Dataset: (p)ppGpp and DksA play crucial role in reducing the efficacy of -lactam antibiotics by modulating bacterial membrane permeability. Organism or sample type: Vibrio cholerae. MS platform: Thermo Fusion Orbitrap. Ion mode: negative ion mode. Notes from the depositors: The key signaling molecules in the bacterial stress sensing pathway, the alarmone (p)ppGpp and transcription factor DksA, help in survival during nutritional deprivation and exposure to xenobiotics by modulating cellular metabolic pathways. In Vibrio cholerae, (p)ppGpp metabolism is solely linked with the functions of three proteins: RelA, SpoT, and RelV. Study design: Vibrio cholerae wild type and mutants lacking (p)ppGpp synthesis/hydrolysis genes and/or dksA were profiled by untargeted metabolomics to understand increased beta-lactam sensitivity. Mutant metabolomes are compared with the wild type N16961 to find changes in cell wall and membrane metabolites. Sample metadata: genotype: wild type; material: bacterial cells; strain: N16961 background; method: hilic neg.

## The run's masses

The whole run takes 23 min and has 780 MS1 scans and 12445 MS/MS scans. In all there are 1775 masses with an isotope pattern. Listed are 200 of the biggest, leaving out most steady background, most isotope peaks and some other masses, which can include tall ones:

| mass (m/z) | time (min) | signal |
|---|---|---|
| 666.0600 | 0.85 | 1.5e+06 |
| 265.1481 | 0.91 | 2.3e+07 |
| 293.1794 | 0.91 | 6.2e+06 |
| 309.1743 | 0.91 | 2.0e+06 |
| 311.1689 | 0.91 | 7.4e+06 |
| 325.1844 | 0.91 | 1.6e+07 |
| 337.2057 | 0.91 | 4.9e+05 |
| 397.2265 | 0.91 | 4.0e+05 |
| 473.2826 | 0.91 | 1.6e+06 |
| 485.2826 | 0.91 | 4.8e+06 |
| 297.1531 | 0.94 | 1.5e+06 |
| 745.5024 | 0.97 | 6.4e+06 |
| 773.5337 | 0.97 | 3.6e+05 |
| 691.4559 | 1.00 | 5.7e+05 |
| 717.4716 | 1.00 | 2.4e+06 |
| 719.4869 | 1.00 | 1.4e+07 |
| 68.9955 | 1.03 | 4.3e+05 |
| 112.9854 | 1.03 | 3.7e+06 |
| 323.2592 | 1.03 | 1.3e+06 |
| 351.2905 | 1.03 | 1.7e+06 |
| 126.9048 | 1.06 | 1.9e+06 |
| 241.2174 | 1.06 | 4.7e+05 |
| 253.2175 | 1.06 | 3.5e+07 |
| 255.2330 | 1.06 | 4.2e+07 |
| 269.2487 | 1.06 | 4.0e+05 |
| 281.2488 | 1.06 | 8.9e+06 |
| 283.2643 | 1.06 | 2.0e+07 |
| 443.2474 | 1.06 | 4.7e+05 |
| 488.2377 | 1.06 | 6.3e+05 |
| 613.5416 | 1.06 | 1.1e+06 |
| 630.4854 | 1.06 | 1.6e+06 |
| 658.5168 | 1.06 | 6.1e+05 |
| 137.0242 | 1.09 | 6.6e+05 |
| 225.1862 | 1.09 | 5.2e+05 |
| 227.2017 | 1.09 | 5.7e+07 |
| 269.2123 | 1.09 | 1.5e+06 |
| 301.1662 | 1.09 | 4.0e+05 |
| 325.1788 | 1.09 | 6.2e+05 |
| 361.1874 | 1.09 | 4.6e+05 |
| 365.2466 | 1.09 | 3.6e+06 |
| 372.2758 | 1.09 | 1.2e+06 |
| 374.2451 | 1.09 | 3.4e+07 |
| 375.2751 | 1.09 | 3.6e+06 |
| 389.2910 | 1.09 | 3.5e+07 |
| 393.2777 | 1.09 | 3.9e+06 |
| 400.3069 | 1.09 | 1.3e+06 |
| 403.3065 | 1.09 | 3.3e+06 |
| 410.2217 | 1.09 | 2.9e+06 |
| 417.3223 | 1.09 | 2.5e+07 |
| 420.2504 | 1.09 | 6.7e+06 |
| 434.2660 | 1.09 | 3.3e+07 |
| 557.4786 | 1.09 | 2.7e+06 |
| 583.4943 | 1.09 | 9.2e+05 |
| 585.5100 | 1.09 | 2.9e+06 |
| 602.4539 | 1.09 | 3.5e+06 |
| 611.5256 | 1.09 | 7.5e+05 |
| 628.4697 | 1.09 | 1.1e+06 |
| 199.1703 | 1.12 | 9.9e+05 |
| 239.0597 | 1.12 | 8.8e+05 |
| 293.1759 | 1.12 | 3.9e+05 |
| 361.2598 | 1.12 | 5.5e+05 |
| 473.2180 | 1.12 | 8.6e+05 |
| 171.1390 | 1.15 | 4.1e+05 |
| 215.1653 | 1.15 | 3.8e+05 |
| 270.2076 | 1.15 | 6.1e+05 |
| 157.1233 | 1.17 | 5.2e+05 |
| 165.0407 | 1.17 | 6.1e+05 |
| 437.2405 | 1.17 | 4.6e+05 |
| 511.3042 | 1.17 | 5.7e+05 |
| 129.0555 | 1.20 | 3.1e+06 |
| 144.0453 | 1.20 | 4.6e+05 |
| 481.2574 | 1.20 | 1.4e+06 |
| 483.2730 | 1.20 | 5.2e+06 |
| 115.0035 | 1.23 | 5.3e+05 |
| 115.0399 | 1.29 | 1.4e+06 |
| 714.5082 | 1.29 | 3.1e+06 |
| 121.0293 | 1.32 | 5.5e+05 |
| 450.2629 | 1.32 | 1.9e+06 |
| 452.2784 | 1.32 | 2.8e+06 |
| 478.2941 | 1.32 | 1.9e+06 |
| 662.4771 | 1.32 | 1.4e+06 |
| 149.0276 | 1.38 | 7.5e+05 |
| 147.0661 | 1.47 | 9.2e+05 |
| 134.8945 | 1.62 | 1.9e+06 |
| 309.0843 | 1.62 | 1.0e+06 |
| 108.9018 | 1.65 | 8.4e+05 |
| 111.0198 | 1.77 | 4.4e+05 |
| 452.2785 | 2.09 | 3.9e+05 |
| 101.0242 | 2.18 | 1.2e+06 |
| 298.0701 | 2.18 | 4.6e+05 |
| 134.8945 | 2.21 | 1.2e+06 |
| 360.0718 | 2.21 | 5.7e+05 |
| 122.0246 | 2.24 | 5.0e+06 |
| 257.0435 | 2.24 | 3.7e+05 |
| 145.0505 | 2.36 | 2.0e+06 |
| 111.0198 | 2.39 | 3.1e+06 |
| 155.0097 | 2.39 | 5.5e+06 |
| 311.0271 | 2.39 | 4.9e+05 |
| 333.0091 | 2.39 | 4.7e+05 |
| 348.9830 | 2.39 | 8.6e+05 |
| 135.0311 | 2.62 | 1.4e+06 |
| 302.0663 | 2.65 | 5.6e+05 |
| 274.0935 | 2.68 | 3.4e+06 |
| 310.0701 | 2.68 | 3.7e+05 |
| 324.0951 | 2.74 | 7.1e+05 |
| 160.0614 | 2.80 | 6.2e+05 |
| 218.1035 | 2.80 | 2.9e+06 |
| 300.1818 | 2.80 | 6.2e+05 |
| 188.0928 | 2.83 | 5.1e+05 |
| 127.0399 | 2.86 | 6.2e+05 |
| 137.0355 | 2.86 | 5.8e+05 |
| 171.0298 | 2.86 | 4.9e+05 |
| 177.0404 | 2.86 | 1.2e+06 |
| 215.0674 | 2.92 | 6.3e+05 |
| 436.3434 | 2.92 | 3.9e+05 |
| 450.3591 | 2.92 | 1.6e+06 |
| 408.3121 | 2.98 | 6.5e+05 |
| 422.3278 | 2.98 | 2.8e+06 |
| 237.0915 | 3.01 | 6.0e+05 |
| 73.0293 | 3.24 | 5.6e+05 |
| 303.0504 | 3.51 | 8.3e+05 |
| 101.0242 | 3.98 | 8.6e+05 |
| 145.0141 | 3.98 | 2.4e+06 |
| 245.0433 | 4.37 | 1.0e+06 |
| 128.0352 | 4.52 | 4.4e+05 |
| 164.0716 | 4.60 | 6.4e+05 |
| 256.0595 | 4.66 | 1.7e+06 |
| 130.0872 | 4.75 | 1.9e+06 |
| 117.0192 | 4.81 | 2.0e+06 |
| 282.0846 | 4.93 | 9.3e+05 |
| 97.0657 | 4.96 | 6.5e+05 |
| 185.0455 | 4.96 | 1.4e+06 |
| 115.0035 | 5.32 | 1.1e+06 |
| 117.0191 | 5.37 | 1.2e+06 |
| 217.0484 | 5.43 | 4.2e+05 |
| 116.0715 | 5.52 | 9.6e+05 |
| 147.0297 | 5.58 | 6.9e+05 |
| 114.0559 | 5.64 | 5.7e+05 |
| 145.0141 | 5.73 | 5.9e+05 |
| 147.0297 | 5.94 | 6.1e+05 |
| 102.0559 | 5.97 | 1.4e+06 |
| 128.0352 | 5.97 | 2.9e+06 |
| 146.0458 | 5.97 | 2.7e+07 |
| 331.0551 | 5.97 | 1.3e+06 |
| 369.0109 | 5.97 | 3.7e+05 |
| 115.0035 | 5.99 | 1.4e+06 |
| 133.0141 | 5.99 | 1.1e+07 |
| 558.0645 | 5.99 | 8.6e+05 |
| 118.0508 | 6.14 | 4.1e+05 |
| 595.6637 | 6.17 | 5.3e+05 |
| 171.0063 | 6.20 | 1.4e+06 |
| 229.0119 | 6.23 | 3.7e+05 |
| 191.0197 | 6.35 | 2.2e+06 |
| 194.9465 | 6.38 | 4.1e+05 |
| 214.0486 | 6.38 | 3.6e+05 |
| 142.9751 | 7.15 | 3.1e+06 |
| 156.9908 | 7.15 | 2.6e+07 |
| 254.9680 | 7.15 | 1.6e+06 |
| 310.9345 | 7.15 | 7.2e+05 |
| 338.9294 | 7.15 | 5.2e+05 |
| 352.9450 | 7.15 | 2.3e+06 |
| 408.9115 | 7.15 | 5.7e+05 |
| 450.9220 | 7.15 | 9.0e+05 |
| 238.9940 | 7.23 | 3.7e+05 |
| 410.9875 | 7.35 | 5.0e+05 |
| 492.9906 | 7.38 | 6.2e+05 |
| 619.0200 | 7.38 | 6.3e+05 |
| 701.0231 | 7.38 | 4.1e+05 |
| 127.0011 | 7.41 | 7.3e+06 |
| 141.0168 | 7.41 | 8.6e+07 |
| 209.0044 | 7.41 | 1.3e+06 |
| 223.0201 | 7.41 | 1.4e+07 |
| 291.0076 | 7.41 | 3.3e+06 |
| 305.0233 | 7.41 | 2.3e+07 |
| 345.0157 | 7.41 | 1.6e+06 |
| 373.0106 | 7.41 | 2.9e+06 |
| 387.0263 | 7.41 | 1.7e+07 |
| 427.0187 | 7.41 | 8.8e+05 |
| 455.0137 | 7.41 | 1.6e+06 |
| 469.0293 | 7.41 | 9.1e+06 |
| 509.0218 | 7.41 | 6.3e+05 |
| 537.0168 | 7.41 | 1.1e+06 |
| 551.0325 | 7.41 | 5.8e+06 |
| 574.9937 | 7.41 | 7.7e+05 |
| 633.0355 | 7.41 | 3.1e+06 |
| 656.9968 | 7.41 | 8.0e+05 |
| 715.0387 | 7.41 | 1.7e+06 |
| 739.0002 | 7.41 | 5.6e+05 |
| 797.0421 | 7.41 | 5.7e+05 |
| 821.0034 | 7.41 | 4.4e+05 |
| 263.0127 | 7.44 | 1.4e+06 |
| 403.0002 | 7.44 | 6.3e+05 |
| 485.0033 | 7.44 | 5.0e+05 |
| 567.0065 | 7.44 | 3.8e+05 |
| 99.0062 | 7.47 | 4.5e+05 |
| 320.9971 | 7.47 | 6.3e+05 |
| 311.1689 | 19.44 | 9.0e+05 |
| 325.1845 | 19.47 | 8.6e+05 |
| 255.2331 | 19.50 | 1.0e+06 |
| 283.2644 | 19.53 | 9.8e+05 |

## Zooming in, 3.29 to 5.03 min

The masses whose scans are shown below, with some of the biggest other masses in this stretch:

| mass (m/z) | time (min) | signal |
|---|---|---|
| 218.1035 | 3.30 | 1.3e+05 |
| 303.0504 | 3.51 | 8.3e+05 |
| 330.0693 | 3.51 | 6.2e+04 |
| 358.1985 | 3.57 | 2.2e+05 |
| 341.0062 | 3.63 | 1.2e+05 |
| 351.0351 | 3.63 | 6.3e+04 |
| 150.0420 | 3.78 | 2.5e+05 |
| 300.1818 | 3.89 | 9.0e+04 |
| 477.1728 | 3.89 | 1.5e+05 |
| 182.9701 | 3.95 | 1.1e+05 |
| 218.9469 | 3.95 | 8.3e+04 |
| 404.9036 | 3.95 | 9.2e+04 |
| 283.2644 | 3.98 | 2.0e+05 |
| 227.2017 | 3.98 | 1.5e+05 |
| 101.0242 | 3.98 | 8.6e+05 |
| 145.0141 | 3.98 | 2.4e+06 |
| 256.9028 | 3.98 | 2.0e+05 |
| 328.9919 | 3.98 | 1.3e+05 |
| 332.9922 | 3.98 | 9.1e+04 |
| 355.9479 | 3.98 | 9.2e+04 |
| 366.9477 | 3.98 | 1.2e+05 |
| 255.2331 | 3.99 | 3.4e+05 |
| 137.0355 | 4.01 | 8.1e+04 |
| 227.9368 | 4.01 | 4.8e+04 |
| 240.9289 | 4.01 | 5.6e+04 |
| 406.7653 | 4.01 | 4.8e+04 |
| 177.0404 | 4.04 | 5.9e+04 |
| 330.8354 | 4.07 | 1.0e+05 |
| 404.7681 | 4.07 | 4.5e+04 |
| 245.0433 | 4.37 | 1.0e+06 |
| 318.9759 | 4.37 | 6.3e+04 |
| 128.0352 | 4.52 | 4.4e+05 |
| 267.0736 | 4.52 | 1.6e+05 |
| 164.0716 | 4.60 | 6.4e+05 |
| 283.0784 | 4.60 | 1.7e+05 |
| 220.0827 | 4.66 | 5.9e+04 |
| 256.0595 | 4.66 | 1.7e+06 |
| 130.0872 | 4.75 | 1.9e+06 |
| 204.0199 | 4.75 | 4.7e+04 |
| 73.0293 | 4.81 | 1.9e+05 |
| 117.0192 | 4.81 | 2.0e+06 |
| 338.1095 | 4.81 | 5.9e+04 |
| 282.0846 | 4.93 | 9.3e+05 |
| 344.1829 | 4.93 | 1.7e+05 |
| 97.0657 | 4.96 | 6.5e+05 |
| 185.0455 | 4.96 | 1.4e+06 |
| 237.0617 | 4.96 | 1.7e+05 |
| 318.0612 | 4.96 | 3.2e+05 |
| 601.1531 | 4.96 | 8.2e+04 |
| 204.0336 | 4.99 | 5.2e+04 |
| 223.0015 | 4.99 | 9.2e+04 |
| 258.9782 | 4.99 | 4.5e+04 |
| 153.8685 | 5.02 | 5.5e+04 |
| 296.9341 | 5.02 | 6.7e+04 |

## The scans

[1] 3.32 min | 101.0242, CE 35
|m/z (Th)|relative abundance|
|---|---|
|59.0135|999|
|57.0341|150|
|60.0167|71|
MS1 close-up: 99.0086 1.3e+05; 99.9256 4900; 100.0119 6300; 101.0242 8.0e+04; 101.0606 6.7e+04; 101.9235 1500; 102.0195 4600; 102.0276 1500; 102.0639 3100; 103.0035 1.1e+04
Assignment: Assigned product ions: 59.0135 C2H3O2-, 57.0341 C3H5O-. The ion is C4H5O3-.

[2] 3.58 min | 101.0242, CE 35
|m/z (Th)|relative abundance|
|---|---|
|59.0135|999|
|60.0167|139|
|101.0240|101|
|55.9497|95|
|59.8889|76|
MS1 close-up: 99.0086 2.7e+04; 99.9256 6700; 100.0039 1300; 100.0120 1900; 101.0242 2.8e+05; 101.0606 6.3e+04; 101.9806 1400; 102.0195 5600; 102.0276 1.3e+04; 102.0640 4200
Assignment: Losses from the precursor: C2H2O to 59.0135. The ion is C4H5O3-. This scan alone may not settle the call.

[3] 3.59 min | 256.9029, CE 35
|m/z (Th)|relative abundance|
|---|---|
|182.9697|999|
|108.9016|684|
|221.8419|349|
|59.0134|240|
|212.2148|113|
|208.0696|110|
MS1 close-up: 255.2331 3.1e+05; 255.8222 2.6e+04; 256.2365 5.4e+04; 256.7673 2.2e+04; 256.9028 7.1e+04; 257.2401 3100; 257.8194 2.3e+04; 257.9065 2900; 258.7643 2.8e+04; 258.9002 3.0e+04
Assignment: Reads as inorganic or metal-containing ion. The spectrum may be mixed.

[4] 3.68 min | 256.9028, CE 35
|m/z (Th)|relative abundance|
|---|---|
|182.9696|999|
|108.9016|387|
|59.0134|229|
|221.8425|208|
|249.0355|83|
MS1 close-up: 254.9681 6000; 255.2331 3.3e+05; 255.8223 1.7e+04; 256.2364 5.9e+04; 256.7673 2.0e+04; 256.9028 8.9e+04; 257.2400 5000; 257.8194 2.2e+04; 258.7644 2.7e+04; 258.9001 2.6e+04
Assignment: Reads as inorganic or metal-containing ion.

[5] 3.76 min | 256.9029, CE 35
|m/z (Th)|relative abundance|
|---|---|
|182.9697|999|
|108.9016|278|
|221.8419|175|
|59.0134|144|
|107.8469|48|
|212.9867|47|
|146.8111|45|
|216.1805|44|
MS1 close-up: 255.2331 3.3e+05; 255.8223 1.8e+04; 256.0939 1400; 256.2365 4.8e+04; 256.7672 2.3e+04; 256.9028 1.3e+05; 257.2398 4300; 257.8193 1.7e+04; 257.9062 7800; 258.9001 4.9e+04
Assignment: Reads as inorganic or metal-containing ion.

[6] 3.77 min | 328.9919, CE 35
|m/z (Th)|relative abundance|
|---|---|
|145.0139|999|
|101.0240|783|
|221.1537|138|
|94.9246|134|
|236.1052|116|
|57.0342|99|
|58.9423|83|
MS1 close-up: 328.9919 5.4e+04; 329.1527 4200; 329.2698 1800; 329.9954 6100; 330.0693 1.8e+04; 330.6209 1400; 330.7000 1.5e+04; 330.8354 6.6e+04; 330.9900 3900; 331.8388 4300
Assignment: Tentative formulas, best first: C8H10O12P- 0.52. If right, neutral C8H11O12P, [M-H]-. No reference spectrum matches.

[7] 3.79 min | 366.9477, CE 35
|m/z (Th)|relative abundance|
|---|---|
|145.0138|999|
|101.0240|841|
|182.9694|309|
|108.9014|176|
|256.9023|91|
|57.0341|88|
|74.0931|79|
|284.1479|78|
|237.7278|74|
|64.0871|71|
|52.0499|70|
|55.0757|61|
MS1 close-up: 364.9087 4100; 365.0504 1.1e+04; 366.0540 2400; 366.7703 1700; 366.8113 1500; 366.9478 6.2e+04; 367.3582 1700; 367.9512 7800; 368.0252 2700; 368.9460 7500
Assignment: Tentative formulas, best first: C6H9O14P2- 0.77. If right, neutral C6H10O14P2, [M-H]-. Under C6H9O14P2-: assigned product ions: 182.9694 C3H4O7P-, 145.0138 C5H5O5-, 101.0240 C4H5O3-, 57.0341 C3H5O-. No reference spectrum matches.

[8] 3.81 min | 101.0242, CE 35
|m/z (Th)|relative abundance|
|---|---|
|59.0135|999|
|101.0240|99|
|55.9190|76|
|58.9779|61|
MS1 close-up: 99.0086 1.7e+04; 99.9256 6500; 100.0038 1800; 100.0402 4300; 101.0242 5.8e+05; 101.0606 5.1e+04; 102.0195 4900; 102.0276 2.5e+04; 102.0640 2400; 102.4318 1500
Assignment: Losses from the precursor: C2H2O to 59.0135. Best ion formula, uncertain: C4H5O3-.

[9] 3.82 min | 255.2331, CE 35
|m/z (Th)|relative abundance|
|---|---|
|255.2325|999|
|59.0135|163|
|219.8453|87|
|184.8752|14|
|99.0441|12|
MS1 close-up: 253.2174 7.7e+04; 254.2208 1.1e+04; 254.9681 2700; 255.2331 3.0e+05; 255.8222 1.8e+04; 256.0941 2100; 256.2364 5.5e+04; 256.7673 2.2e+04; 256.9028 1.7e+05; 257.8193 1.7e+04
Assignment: Likely formula C16H32O2 ([M-H]-, ion C16H31O2-).
Possible structures for C16H32O2 [M-H]- (probability): Tetradecyl acetate, CCCCCCCCCCCCCCOC(C)=O, p=9%; tetradecan-2-yl acetate, CCCCCCCCCCCCC(C)OC(C)=O, p=4%; other, p=87%

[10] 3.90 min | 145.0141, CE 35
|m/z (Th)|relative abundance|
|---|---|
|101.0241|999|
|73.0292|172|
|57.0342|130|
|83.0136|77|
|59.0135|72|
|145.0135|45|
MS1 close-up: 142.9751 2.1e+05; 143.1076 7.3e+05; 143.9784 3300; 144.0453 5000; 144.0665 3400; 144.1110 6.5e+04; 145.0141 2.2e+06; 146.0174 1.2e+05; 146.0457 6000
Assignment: The ion is C5H5O5-.

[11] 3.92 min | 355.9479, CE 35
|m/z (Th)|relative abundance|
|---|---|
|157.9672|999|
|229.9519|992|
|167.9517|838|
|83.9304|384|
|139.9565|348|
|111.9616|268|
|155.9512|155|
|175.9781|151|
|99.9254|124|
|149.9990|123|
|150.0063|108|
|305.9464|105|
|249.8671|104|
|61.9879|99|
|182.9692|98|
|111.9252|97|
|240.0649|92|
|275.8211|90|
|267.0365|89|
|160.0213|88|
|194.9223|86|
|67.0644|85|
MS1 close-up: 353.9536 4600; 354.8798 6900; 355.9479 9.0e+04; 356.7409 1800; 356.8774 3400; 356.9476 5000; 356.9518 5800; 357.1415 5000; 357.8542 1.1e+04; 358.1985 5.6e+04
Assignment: Reads as inorganic or metal-containing ion.

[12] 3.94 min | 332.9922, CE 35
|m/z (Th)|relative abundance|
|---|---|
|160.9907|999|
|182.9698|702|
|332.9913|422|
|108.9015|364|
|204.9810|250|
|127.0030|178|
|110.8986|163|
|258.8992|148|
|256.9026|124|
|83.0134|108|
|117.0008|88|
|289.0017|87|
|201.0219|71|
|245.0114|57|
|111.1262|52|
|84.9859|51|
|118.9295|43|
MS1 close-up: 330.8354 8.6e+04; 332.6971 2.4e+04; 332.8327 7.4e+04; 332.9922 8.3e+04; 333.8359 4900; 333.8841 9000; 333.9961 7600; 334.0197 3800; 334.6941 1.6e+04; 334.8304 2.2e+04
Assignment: Likely formula C11H10O10S ([M-H]-, ion C11H9O10S-). The spectrum may be mixed.

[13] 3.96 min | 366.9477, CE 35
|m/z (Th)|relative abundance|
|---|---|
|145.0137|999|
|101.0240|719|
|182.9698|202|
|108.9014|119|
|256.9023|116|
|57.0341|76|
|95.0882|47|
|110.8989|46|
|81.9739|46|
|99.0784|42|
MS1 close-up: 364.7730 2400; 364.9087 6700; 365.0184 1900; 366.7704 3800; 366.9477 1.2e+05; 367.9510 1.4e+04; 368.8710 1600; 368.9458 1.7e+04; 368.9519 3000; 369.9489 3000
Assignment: Tentative formulas, best first: C6H9O14P2- 0.70. If right, neutral C6H10O14P2, [M-H]-. Under C6H9O14P2-: fragments: 182.9698 C3H4O7P-, 145.0137 C5H5O5-, 101.0240 C4H5O3-, 57.0341 C3H5O-. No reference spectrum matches.

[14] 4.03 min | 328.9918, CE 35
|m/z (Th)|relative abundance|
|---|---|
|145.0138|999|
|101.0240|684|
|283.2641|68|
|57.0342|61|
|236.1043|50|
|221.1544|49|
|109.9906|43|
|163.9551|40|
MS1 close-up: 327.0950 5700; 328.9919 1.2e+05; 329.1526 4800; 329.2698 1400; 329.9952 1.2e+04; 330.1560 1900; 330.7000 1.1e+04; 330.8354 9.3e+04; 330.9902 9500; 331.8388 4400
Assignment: Tentative formulas, best first: C8H10O12P- 0.81. If right, neutral C8H11O12P, [M-H]-. Under C8H10O12P-: peaks explained: 145.0138 C5H5O5-, 101.0240 C4H5O3-, 57.0342 C3H5O-. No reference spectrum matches.

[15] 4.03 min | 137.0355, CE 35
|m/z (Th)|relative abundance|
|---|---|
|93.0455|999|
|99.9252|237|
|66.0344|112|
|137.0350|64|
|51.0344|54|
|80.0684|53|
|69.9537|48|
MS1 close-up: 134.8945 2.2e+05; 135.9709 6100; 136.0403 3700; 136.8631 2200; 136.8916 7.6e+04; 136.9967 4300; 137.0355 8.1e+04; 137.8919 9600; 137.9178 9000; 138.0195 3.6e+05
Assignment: Peaks explained: 93.0455 C5H5N2-, 66.0344 C4H4N-. Likely formula C6H6N2O2 ([M-H]-, ion C6H5N2O2-).
Possible structures for C6H6N2O2 [M-H]- (probability): Urocanic acid, O=C(O)C=Cc1cnc[nH]1, p=26%; 2-aminonicotinic acid, Nc1ncccc1C(=O)O, p=8%; 6-aminonicotinic acid, Nc1ccc(C(=O)O)cn1, p=3%; other, p=63%

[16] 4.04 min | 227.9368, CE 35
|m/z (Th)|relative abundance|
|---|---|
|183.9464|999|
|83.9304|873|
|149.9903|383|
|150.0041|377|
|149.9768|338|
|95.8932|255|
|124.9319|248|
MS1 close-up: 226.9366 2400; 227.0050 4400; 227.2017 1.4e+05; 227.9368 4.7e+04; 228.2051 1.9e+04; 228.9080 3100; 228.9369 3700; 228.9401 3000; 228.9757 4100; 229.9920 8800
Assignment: Reads as inorganic or metal-containing ion. The spectrum may be mixed.

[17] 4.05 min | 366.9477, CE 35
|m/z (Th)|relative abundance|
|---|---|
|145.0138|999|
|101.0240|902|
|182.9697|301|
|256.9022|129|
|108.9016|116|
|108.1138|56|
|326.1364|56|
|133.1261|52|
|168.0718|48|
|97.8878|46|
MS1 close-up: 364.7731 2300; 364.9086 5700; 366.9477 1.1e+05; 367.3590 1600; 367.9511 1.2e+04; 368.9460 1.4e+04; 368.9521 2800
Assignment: Tentative formulas, best first: C6H9O14P2- 0.85. If right, neutral C6H10O14P2, [M-H]-. Under C6H9O14P2-: peaks explained: 182.9697 C3H4O7P-, 145.0138 C5H5O5-, 101.0240 C4H5O3-. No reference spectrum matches.

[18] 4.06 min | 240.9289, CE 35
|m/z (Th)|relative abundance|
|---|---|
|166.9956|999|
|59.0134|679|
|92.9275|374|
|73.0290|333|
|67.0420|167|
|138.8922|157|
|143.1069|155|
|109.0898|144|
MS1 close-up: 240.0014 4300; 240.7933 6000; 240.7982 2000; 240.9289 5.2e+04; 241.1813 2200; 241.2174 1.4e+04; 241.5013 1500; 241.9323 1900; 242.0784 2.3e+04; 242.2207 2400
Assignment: No formula scored well. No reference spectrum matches.

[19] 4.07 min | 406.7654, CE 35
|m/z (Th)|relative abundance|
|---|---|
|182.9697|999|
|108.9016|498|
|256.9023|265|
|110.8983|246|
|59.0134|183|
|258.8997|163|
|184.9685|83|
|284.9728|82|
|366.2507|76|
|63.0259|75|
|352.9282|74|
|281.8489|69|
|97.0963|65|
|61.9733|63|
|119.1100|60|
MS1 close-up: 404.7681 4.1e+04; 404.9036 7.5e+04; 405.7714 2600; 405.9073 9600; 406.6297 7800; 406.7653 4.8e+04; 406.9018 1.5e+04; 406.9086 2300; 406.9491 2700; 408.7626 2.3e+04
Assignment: Reads as inorganic or metal-containing ion.

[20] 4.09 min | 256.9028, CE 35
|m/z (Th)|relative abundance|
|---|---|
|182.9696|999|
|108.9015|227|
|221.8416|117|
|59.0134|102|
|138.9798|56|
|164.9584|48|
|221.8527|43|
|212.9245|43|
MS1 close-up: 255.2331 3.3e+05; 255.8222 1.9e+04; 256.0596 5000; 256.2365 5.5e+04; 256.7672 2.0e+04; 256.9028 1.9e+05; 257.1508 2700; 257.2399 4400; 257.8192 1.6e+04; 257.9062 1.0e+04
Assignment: Reads as inorganic or metal-containing ion.

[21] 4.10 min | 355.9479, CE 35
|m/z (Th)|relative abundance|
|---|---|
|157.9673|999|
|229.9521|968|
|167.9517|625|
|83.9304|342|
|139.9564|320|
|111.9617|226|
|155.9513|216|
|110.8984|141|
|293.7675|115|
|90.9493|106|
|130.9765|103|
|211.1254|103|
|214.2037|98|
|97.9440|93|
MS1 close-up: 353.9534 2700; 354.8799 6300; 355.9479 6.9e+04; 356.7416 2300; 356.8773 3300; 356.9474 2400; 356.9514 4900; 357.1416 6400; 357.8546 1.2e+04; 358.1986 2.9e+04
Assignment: Reads as inorganic or metal-containing ion.

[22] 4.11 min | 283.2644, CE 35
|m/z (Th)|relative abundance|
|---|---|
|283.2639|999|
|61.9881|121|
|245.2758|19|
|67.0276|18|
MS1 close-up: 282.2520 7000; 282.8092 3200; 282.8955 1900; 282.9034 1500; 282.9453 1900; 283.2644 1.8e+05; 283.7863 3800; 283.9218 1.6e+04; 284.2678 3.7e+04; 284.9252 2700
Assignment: Best ion formula, uncertain: C18H35O2-.

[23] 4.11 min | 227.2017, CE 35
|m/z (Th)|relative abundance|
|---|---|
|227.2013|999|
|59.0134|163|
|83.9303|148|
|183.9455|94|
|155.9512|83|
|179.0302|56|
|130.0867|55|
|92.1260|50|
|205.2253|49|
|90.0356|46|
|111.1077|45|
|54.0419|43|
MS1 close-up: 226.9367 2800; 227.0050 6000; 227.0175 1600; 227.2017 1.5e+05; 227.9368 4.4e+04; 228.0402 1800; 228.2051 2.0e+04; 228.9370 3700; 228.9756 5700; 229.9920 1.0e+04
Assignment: The ion is C14H27O2-.

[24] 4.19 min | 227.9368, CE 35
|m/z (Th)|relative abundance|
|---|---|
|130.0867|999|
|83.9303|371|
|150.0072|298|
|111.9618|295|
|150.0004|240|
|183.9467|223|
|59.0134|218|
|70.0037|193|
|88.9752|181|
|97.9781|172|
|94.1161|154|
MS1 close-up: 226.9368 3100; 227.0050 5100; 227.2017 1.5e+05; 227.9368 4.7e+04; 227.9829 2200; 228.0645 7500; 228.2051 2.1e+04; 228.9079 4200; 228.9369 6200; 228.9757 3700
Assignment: Reads as inorganic or metal-containing ion. The spectrum may be mixed.

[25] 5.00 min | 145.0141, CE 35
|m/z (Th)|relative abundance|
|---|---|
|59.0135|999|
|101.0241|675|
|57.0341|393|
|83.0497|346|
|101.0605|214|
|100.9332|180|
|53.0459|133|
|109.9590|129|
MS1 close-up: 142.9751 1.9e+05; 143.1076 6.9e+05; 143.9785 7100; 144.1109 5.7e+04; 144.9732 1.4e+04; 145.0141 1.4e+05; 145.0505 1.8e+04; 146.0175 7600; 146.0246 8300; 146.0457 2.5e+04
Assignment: Fragment formulas: 101.0241 C4H5O3-, 59.0135 C2H3O2-, 57.0341 C3H5O-. The ion is C5H5O5-.

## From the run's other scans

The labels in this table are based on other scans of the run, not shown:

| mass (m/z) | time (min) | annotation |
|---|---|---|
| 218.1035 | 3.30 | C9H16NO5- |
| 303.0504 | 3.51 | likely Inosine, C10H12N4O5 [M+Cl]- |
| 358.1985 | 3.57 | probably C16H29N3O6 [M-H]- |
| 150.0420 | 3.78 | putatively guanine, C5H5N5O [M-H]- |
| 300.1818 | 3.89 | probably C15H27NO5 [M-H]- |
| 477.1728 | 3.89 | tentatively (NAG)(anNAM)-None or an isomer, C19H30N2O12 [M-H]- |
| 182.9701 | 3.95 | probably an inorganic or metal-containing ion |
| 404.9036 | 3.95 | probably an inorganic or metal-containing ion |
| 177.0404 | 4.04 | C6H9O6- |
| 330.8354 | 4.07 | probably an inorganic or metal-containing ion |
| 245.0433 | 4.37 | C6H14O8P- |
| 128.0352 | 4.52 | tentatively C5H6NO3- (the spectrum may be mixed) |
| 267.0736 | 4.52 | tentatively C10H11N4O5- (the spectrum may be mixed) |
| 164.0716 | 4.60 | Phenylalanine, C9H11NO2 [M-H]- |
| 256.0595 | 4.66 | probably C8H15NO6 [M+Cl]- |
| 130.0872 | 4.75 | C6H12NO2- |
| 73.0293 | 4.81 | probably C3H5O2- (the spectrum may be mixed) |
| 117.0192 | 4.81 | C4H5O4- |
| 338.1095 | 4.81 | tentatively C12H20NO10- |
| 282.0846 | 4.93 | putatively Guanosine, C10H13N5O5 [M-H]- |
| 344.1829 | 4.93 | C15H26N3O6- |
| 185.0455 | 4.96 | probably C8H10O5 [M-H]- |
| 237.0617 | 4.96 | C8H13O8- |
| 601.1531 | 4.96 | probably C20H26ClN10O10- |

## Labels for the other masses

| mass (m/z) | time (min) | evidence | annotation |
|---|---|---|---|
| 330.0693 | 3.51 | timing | probably [M+NO3]- of the molecule that gives 303.0504 (likely Inosine) |
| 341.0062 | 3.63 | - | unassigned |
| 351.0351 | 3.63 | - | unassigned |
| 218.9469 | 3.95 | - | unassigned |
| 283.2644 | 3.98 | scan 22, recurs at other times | tentatively C18H35O2- (perhaps background, or a peak's tail) |
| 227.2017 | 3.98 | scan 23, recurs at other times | probably C14H27O2- (perhaps background, or a peak's tail) |
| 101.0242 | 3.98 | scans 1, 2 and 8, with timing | C4H5O3-, probably an in-source fragment of the molecule that gives 145.0141 (C5H5O5-) |
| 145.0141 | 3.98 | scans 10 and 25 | C5H5O5- |
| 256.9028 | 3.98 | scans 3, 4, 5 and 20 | probably an inorganic or metal-containing ion |
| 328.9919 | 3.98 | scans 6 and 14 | unassigned |
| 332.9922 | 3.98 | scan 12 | probably C11H10O10S [M-H]- (the spectrum may be mixed) |
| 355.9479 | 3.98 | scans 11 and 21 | probably an inorganic or metal-containing ion |
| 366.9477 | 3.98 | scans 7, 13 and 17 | unassigned |
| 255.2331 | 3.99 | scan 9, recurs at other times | probably C16H32O2 [M-H]- (perhaps background, or a peak's tail) |
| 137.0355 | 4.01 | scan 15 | probably C6H6N2O2 [M-H]- |
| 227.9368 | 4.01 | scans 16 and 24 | probably an inorganic or metal-containing ion |
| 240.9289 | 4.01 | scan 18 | unassigned |
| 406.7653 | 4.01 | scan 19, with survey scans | probably an isotope peak of 404.7681 |
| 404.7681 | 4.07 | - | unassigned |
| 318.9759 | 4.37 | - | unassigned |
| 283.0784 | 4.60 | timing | probably [M+NO3]- of the molecule that gives 256.0595 (C8H15NO6) |
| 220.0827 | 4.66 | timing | probably [M-H]- of the molecule that gives 256.0595 (C8H15NO6) |
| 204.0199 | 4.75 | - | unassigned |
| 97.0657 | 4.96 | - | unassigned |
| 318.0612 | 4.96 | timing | probably [M+Cl]- of the molecule that gives 282.0846 (putatively Guanosine) |
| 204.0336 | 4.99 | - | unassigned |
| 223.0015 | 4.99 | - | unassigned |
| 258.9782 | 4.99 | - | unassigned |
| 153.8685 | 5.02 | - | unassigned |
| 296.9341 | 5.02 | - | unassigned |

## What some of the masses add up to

- At 3.51 min, 2 masses probably come from one molecule, likely Inosine (C10H12N4O5): 303.0504 [M+Cl]- and 330.0693 [M+NO3]-.
- At 4.66 min, 3 masses probably come from one molecule, C8H15NO6: 256.0595 [M+Cl]-, 220.0827 [M-H]- and 283.0784 [M+NO3]-.
- At 4.93 min, 2 masses probably come from one molecule, putatively Guanosine (C10H13N5O5): 282.0846 [M-H]- and 318.0612 [M+Cl]-.